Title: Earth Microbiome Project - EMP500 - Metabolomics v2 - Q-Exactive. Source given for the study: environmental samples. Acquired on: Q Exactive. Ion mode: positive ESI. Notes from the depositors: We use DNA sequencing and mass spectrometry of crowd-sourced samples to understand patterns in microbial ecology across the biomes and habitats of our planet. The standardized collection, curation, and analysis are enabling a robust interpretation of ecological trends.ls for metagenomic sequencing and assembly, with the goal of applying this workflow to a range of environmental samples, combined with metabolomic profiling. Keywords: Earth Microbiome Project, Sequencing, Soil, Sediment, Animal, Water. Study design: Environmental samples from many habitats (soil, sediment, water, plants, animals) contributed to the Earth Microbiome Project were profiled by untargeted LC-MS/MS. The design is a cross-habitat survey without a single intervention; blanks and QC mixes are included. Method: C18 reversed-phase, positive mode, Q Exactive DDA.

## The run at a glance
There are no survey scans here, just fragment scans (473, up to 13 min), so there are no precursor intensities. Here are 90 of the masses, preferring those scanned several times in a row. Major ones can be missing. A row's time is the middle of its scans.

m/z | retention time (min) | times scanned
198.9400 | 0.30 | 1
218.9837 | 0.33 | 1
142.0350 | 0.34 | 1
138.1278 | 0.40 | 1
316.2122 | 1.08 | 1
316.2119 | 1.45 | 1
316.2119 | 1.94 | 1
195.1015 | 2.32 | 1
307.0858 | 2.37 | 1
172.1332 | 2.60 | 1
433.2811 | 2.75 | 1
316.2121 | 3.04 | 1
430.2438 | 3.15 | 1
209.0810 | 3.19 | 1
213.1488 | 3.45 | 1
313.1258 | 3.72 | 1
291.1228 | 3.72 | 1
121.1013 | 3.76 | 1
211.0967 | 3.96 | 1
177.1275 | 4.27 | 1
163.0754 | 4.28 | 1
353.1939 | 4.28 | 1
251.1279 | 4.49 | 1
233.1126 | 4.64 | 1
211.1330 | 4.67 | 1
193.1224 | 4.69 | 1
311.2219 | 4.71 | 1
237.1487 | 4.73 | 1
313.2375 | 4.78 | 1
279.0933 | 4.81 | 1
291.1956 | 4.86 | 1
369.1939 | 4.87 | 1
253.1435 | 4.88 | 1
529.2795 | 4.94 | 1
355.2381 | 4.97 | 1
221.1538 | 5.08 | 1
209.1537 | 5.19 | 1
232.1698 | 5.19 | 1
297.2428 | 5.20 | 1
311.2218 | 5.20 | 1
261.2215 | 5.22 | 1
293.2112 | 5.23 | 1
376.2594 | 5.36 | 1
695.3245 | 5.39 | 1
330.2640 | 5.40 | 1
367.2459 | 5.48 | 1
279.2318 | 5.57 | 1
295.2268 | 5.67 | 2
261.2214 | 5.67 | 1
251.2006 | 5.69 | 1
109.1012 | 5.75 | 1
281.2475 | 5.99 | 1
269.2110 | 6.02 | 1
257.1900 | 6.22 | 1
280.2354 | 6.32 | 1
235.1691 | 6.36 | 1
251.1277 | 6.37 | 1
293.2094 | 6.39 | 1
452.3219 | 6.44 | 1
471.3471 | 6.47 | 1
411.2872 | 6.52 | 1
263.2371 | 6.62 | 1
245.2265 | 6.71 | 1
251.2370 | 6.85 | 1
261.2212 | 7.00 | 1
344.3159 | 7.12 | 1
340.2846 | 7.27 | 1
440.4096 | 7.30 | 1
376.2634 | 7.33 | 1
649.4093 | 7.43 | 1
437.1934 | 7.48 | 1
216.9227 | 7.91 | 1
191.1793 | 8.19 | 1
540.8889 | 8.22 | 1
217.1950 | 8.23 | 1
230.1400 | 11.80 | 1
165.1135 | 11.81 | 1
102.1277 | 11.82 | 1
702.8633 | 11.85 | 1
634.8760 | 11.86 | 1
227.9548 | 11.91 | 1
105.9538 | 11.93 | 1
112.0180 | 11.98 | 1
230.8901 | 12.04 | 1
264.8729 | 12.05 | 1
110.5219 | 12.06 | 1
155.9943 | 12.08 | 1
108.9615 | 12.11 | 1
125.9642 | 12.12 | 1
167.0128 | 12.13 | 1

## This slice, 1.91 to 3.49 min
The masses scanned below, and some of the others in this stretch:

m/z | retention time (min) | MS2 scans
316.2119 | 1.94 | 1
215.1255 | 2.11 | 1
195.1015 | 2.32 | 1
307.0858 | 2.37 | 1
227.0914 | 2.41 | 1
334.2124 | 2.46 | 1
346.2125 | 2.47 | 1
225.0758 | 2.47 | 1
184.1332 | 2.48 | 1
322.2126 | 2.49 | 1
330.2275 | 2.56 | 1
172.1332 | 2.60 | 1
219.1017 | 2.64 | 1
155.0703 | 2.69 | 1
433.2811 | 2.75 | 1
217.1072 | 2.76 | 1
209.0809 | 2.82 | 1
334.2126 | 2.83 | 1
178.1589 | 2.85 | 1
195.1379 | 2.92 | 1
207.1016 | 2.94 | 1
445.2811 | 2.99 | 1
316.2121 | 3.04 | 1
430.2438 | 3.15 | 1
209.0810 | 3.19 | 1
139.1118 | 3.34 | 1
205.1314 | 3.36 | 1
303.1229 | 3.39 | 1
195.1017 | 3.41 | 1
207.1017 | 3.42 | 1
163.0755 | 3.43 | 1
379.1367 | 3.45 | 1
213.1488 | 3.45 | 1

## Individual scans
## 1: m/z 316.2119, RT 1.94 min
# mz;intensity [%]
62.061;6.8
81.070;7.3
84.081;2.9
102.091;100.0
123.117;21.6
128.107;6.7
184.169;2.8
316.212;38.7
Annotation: C16H30NO5+; most likely C16H29NO5 as [M+H]+. No structure assigned. Estimated probability 0.90.
Chance of each structure for C16H29NO5 [M+H]+:
COC(=O)CCC(=O)OCCN1C(C)(C)CC(O)CC1(C)C: 0.11
CC1(C)CC(OC(=O)CCCC(=O)O)CC(C)(C)N1CCO (in silico): 0.03
COC(=O)CCC(=O)OC1CC(C)(C)N(CCO)C(C)(C)C1 (in silico): 0.03
not listed: 0.83
Peak assignments:
62.061: C2H8NO+
81.070: C6H9+
102.091: C5H12NO+
123.117: C9H15+ loss of C7H15NO5
128.107: C7H14NO+ loss of C9H16O4
316.212: C16H30NO5+ precursor

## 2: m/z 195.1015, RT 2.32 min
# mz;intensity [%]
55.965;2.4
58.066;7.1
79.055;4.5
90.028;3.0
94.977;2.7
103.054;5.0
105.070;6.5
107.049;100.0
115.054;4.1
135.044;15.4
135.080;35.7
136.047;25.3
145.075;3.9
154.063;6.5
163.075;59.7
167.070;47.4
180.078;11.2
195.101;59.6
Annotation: The ion is C11H15O3+. Estimated probability 1.00.
Peak assignments:
79.055: C6H7+ loss of C5H8O3
103.054: C8H7+ loss of C3H8O3
105.070: C8H9+ loss of C3H6O3
107.049: C7H7O+ loss of C4H8O2
115.054: C9H7+
135.044: C8H7O2+ loss of C3H8O
135.080: C9H11O+ loss of C2H4O2
163.075: C10H11O2+ loss of CH4O
167.070: C9H11O3+ loss of C2H4
180.078: C10H12O3+•
195.101: C11H15O3+ precursor

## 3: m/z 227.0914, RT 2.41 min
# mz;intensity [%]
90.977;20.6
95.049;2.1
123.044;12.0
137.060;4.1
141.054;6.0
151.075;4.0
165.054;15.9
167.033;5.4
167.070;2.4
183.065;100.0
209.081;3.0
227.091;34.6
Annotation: C11H15O5+; most likely C11H14O5 as [M+H]+. No structure assigned. Estimated probability 0.95.
Chance of each structure for C11H14O5 [M+H]+:
pyrenocine B, COc1cc(=O)oc(C)c1C(=O)CC(C)O: 0.28
Isochlamydosporol, COc1cc(=O)oc2c1C(O)OC(C)C2C: 0.09
not listed: 0.63
Peak assignments:
123.044: C7H7O2+ loss of C4H8O3
137.060: C8H9O2+ loss of C3H6O3
141.054: C7H9O3+ loss of C4H6O2
165.054: C9H9O3+ loss of C2H6O2
167.033: C8H7O4+ loss of C3H8O
183.065: C9H11O4+ loss of C2H4O
227.091: C11H15O5+ precursor

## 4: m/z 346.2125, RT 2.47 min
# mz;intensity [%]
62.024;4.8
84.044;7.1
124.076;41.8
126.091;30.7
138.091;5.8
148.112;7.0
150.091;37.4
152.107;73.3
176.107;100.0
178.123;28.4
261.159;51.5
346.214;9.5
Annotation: Tentative composition C19H28N3O3+. Estimated probability 0.60.
Peak assignments:
62.024: CH4NO2+
84.044: C4H6NO+
124.076: C7H10NO+
126.091: C7H12NO+
138.091: C8H12NO+
148.112: C10H14N+ loss of C9H14N2O3
150.091: C9H12NO+ loss of C10H16N2O2
152.107: C9H14NO+ loss of C10H14N2O2
176.107: C11H14NO+ loss of C8H14N2O2
178.123: C11H16NO+ loss of C8H12N2O2
261.159: C15H21N2O2+ loss of C4H7NO
346.214: C19H28N3O3+ precursor

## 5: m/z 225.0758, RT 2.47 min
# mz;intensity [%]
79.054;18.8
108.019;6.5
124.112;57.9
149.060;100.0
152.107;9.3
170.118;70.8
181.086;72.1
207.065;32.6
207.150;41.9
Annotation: Tentative composition C11H13O5+. Estimated probability 0.86.
Chance of each structure for C11H12O5 [M+H]+:
4-(7-hydroxy-1,3-benzodioxol-5-yl)butanoic acid, O=C(O)CCCc1cc(O)c2c(c1)OCO2: 0.10
not listed: 0.90
Peak assignments:
79.054: C6H7+ loss of C5H6O5
149.060: C9H9O2+ loss of C2H4O3
181.086: C10H13O3+ loss of CO2
207.065: C11H11O4+ loss of H2O

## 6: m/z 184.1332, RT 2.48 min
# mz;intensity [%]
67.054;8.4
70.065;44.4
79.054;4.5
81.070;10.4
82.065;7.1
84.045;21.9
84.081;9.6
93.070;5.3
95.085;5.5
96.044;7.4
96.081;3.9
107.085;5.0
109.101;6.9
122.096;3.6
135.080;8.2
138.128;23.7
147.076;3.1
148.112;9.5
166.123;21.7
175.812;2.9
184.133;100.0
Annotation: C10H18NO2+; most likely C10H17NO2 as [M+H]+. No structure assigned. Estimated probability 0.70.
Peak assignments:
67.054: C5H7+ loss of C5H11NO2
70.065: C4H8N+ loss of C6H10O2
79.054: C6H7+ loss of C4H11NO2
81.070: C6H9+ loss of C4H9NO2
82.065: C5H8N+ loss of C5H10O2
84.045: C4H6NO+ loss of C6H12O
84.081: C5H10N+ loss of C5H8O2
93.070: C7H9+ loss of C3H9NO2
95.085: C7H11+ loss of C3H7NO2
96.044: C5H6NO+ loss of C5H12O
96.081: C6H10N+ loss of C4H8O2
107.085: C8H11+ loss of C2H7NO2
109.101: C8H13+ loss of C2H5NO2
122.096: C8H12N+ loss of C2H6O2
135.080: C9H11O+
138.128: C9H16N+ loss of CH2O2
148.112: C10H14N+ loss of 2 H2O
166.123: C10H16NO+ loss of H2O
184.133: C10H18NO2+ precursor

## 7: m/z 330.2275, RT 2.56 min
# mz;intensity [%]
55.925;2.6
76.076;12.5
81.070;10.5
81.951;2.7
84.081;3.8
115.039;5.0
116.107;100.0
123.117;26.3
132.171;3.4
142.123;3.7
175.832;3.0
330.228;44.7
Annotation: C17H32NO5+; most likely C17H31NO5 as [M+H]+. No structure assigned. Estimated probability 0.96.
Chance of each structure for C17H31NO5 [M+H]+:
COCCN1C(C)(C)CC(OC(=O)CCCC(=O)O)CC1(C)C (in silico): 0.09
COCCN1C(C)(C)CC(OC(=O)CCC(=O)OC)CC1(C)C (in silico): 0.06
not listed: 0.85
Peak assignments:
76.076: C3H10NO+
81.070: C6H9+
115.039: C5H7O3+
116.107: C6H14NO+
123.117: C9H15+
330.228: C17H32NO5+ precursor

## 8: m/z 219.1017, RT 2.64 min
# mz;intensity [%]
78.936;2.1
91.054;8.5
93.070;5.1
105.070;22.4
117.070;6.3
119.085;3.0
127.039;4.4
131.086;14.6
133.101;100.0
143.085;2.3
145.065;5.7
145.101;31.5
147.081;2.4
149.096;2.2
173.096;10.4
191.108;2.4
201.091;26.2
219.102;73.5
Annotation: The ion is C13H15O3+. Estimated probability 1.00.
Peak assignments:
91.054: C7H7+ loss of C6H8O3
93.070: C7H9+ loss of C6H6O3
105.070: C8H9+ loss of C5H6O3
117.070: C9H9+ loss of C4H6O3
127.039: C6H7O3+ loss of C7H8
131.086: C10H11+ loss of C3H4O3
133.101: C10H13+ loss of C3H2O3
145.065: C10H9O+ loss of C3H6O2
145.101: C11H13+ loss of C2H2O3
173.096: C12H13O+ loss of CH2O2
201.091: C13H13O2+ loss of H2O
219.102: C13H15O3+ precursor

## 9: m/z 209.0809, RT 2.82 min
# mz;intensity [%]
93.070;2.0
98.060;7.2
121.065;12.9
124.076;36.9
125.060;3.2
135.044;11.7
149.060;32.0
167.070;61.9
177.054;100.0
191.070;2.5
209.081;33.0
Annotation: The ion is C11H13O4+. Estimated probability 0.99.
Chance of each structure for C11H12O4 [M+H]+:
methyl 2-methyl-5-[(E)-3-oxobut-1-enyl]furan-3-carboxylate, COC(=O)c1cc(C=CC(C)=O)oc1C: 0.06
methyl (Z)-3-(4-acetyl-5-methylfuran-2-yl)prop-2-enoate, COC(=O)C=Cc1cc(C(C)=O)c(C)o1: 0.04
not listed: 0.90
Peak assignments:
121.065: C8H9O+ loss of C3H4O3
135.044: C8H7O2+ loss of C3H6O2
149.060: C9H9O2+ loss of C2H4O2
167.070: C9H11O3+ loss of C2H2O
177.054: C10H9O3+ loss of CH4O
209.081: C11H13O4+ precursor

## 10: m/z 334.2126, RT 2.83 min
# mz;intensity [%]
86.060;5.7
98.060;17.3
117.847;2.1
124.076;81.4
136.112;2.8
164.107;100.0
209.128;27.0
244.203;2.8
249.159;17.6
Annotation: C18H28N3O3+; most likely C18H27N3O3 as [M+H]+. No structure assigned. Estimated probability 0.92.
Chance of each structure for C18H27N3O3 [M+H]+:
O=C1CCCN1C=CCC(CCN1CCCC1=O)N1CCCC1=O (in silico): 0.07
O=C1CCCN1C1CC(N2CCCC2=O)CC(N2CCCC2=O)C1 (in silico): 0.03
not listed: 0.90
Peak assignments:
86.060: C4H8NO+
98.060: C5H8NO+
124.076: C7H10NO+
164.107: C10H14NO+ loss of C8H14N2O2
209.128: C11H17N2O2+ loss of C7H11NO
249.159: C14H21N2O2+ loss of C4H7NO

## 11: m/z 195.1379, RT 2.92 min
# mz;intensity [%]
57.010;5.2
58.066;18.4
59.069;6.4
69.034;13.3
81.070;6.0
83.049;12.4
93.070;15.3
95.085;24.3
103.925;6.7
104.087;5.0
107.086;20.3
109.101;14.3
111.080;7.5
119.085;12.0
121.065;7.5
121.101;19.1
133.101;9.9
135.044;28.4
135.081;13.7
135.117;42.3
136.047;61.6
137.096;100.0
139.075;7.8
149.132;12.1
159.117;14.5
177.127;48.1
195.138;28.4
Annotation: The ion is C12H19O2+. Estimated probability 1.00.
Peak assignments:
69.034: C4H5O+ loss of C8H14O
81.070: C6H9+ loss of C6H10O2
83.049: C5H7O+ loss of C7H12O
93.070: C7H9+ loss of C5H10O2
95.085: C7H11+ loss of C5H8O2
107.086: C8H11+ loss of C4H8O2
109.101: C8H13+ loss of C4H6O2
111.080: C7H11O+ loss of C5H8O
119.085: C9H11+ loss of C3H8O2
121.065: C8H9O+ loss of C4H10O
121.101: C9H13+ loss of C3H6O2
133.101: C10H13+ loss of C2H6O2
135.081: C9H11O+ loss of C3H8O
135.117: C10H15+ loss of C2H4O2
137.096: C9H13O+ loss of C3H6O
139.075: C8H11O2+ loss of C4H8
149.132: C11H17+ loss of CH2O2
159.117: C12H15+ loss of 2 H2O
177.127: C12H17O+ loss of H2O
195.138: C12H19O2+ precursor

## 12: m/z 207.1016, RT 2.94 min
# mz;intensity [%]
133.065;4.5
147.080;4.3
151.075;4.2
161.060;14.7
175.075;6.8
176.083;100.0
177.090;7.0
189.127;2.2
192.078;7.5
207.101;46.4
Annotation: The ion is C12H15O3+. Estimated probability 1.00.
Peak assignments:
133.065: C9H9O+ loss of C3H6O2
147.080: C10H11O+ loss of C2H4O2
151.075: C9H11O2+ loss of C3H4O
161.060: C10H9O2+ loss of C2H6O
175.075: C11H11O2+ loss of CH4O
176.083: C11H12O2+•
177.090: C11H13O2+ loss of CH2O
207.101: C12H15O3+ precursor

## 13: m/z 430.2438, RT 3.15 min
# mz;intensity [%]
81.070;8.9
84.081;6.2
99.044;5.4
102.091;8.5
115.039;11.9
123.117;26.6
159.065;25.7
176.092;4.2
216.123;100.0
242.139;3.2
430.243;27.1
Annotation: The ion is C21H36NO8+. Estimated probability 0.99.
Peak assignments:
81.070: C6H9+
84.081: C5H10N+
99.044: C5H7O2+
102.091: C5H12NO+
115.039: C5H7O3+
123.117: C9H15+
159.065: C7H11O4+
176.092: C7H14NO4+
216.123: C10H18NO4+
430.243: C21H36NO8+ precursor

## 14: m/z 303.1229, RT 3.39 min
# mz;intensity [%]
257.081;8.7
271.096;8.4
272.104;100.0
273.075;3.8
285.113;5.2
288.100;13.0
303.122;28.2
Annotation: C17H19O5+; most likely C17H18O5 as [M+H]+. No structure assigned. Estimated probability 0.86. Likely class: Phenanthrenes and derivatives.
Peak assignments:
257.081: C15H13O4+ loss of C2H6O
271.096: C16H15O4+ loss of CH4O
272.104: C16H16O4+•
285.113: C17H17O4+ loss of H2O
288.100: C16H16O5+•
303.122: C17H19O5+ precursor

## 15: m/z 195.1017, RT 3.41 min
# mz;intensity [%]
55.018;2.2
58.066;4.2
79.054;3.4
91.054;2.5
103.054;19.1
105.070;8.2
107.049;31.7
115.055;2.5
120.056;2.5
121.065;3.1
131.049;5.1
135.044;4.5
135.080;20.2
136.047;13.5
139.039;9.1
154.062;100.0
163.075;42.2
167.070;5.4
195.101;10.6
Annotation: Level 2: 4-Allyl-2,6-dimethoxyphenol | C11H14O3 | [M+H]+ | O(C)c1cc(CC=C)cc(OC)c1O Stereochemistry is not determined.
Peak assignments:
55.018: C3H3O+ loss of C8H12O2
79.054: C6H7+ loss of C5H8O3
91.054: C7H7+ benzyl/tropylium
103.054: C8H7+ loss of C3H8O3
105.070: C8H9+ loss of C3H6O3
107.049: C7H7O+ hydroxybenzyl
115.055: C9H7+
121.065: C8H9O+ loss of C3H6O2
131.049: C9H7O+
135.044: C8H7O2+ loss of C3H8O
135.080: C9H11O+ loss of C2H4O2
139.039: C7H7O3+ loss of C4H8
154.062: C8H10O3+•
163.075: C10H11O2+ loss of CH4O
167.070: C9H11O3+ loss of C2H4
195.101: C11H15O3+ precursor

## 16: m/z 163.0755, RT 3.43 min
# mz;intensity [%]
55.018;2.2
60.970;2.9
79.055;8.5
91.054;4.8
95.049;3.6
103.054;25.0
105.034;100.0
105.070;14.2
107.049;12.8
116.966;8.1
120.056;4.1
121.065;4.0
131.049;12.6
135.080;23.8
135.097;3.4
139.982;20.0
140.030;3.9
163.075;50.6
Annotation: The ion is C10H11O2+. Possibly formed in the source. Estimated probability 1.00.
Peak assignments:
79.055: C6H7+ loss of C4H4O2
91.054: C7H7+ loss of C3H4O2
103.054: C8H7+ loss of C2H4O2
105.034: C7H5O+ loss of C3H6O
105.070: C8H9+ loss of C2H2O2
107.049: C7H7O+ loss of C3H4O
131.049: C9H7O+ loss of CH4O
135.080: C9H11O+ loss of CO
163.075: C10H11O2+ precursor

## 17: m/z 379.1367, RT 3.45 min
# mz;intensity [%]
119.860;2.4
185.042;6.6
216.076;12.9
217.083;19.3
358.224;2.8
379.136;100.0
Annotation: C17H24NaO8+; most likely C17H24O8 as [M+Na]+. No structure assigned. This scan alone may not settle the call. Estimated probability 0.82.
Chance of each structure for C17H24O8 [M+Na]+:
Acantrifoside E, CC=Cc1cc(OC)c(OC2OC(CO)C(O)C(O)C2O)c(OC)c1: 0.27
4-allyl-2,6-dimethoxyphenyl glucoside, C=CCc1cc(OC)c(OC2OC(CO)C(O)C(O)C2O)c(OC)c1: 0.12
COCC=Cc1ccc(OC2OC(CO)C(O)C(O)C2O)c(OC)c1: 0.03
not listed: 0.58
Peak assignments:
185.042: C6H10NaO5+ loss of C11H14O3
216.076: C11H13NaO3+•
217.083: C11H14NaO3+ loss of C6H10O5
379.136: C17H24NaO8+ precursor

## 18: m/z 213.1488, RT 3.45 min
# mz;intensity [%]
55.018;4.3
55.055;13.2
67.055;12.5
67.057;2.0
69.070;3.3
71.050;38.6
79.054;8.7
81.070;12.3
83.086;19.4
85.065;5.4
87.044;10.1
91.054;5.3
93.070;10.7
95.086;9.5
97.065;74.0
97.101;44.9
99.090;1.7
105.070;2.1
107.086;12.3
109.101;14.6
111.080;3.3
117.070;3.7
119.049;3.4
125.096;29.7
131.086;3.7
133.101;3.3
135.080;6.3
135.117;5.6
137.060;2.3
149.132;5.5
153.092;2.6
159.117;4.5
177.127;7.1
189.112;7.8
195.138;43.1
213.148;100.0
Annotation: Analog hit: 12-Hydroxy lauric acid | O=C(O)CCCCCCCCCCCO | [M+H-H2O]+ | delta +13.9793 | +O -H2. 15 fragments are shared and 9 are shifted. Ion formula C12H21O3+. The formula is firmer than the structure.
Peak assignments:
55.018: C3H3O+ loss of C9H18O2
55.055: C4H7+ loss of C8H14O3
67.055: C5H7+ loss of C7H14O3
69.070: C5H9+ loss of C7H12O3
71.050: C4H7O+ loss of C8H14O2
79.054: C6H7+ loss of C6H14O3
81.070: C6H9+ loss of C6H12O3
83.086: C6H11+ loss of C6H10O3
85.065: C5H9O+ loss of C7H12O2
87.044: C4H7O2+ loss of C8H14O
91.054: C7H7+
93.070: C7H9+ loss of C5H12O3
95.086: C7H11+ loss of C5H10O3
97.065: C6H9O+ loss of C6H12O2
97.101: C7H13+ loss of C5H8O3
105.070: C8H9+
107.086: C8H11+ loss of C4H10O3
109.101: C8H13+ loss of C4H8O3
111.080: C7H11O+ loss of C5H10O2
125.096: C8H13O+ loss of C4H8O2
135.080: C9H11O+
135.117: C10H15+ loss of C2H6O3
153.092: C9H13O2+ loss of C3H8O
177.127: C12H17O+ loss of 2 H2O
195.138: C12H19O2+ loss of H2O
213.148: C12H21O3+ precursor

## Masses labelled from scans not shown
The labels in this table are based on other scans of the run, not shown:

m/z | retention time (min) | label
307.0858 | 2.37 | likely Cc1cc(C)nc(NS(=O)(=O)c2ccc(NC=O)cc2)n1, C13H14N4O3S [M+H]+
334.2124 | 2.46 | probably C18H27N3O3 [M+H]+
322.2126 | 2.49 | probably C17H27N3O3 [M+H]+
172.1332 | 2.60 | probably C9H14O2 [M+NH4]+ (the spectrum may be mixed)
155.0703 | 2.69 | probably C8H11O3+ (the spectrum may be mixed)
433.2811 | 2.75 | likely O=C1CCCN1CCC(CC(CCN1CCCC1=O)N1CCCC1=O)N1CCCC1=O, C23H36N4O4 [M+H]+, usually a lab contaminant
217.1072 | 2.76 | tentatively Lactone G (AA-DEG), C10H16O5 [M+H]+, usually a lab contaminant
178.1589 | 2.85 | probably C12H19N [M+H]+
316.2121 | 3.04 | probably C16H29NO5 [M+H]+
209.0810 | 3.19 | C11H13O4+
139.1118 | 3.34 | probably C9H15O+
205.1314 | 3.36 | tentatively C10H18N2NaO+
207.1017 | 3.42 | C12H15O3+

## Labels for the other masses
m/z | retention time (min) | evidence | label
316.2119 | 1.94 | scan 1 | probably C16H29NO5 [M+H]+
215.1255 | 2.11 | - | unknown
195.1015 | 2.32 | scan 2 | C11H15O3+
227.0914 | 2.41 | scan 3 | probably C11H14O5 [M+H]+
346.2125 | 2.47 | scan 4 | tentatively C19H28N3O3+
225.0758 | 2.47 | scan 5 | tentatively C11H13O5+
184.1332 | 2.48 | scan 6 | probably C10H17NO2 [M+H]+
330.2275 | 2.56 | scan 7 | probably C17H31NO5 [M+H]+
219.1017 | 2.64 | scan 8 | C13H15O3+
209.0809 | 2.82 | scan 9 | C11H13O4+
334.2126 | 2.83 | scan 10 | probably C18H27N3O3 [M+H]+
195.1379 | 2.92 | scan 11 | C12H19O2+
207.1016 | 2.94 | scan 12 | C12H15O3+
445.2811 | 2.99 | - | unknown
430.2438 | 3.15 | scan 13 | C21H36NO8+
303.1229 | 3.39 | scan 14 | probably C17H18O5 [M+H]+
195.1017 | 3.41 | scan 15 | putatively 4-Allyl-2,6-dimethoxyphenol, C11H14O3 [M+H]+
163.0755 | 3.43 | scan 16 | C10H11O2+
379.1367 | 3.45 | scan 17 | probably C17H24O8 [M+Na]+
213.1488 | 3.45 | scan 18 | C12H21O3+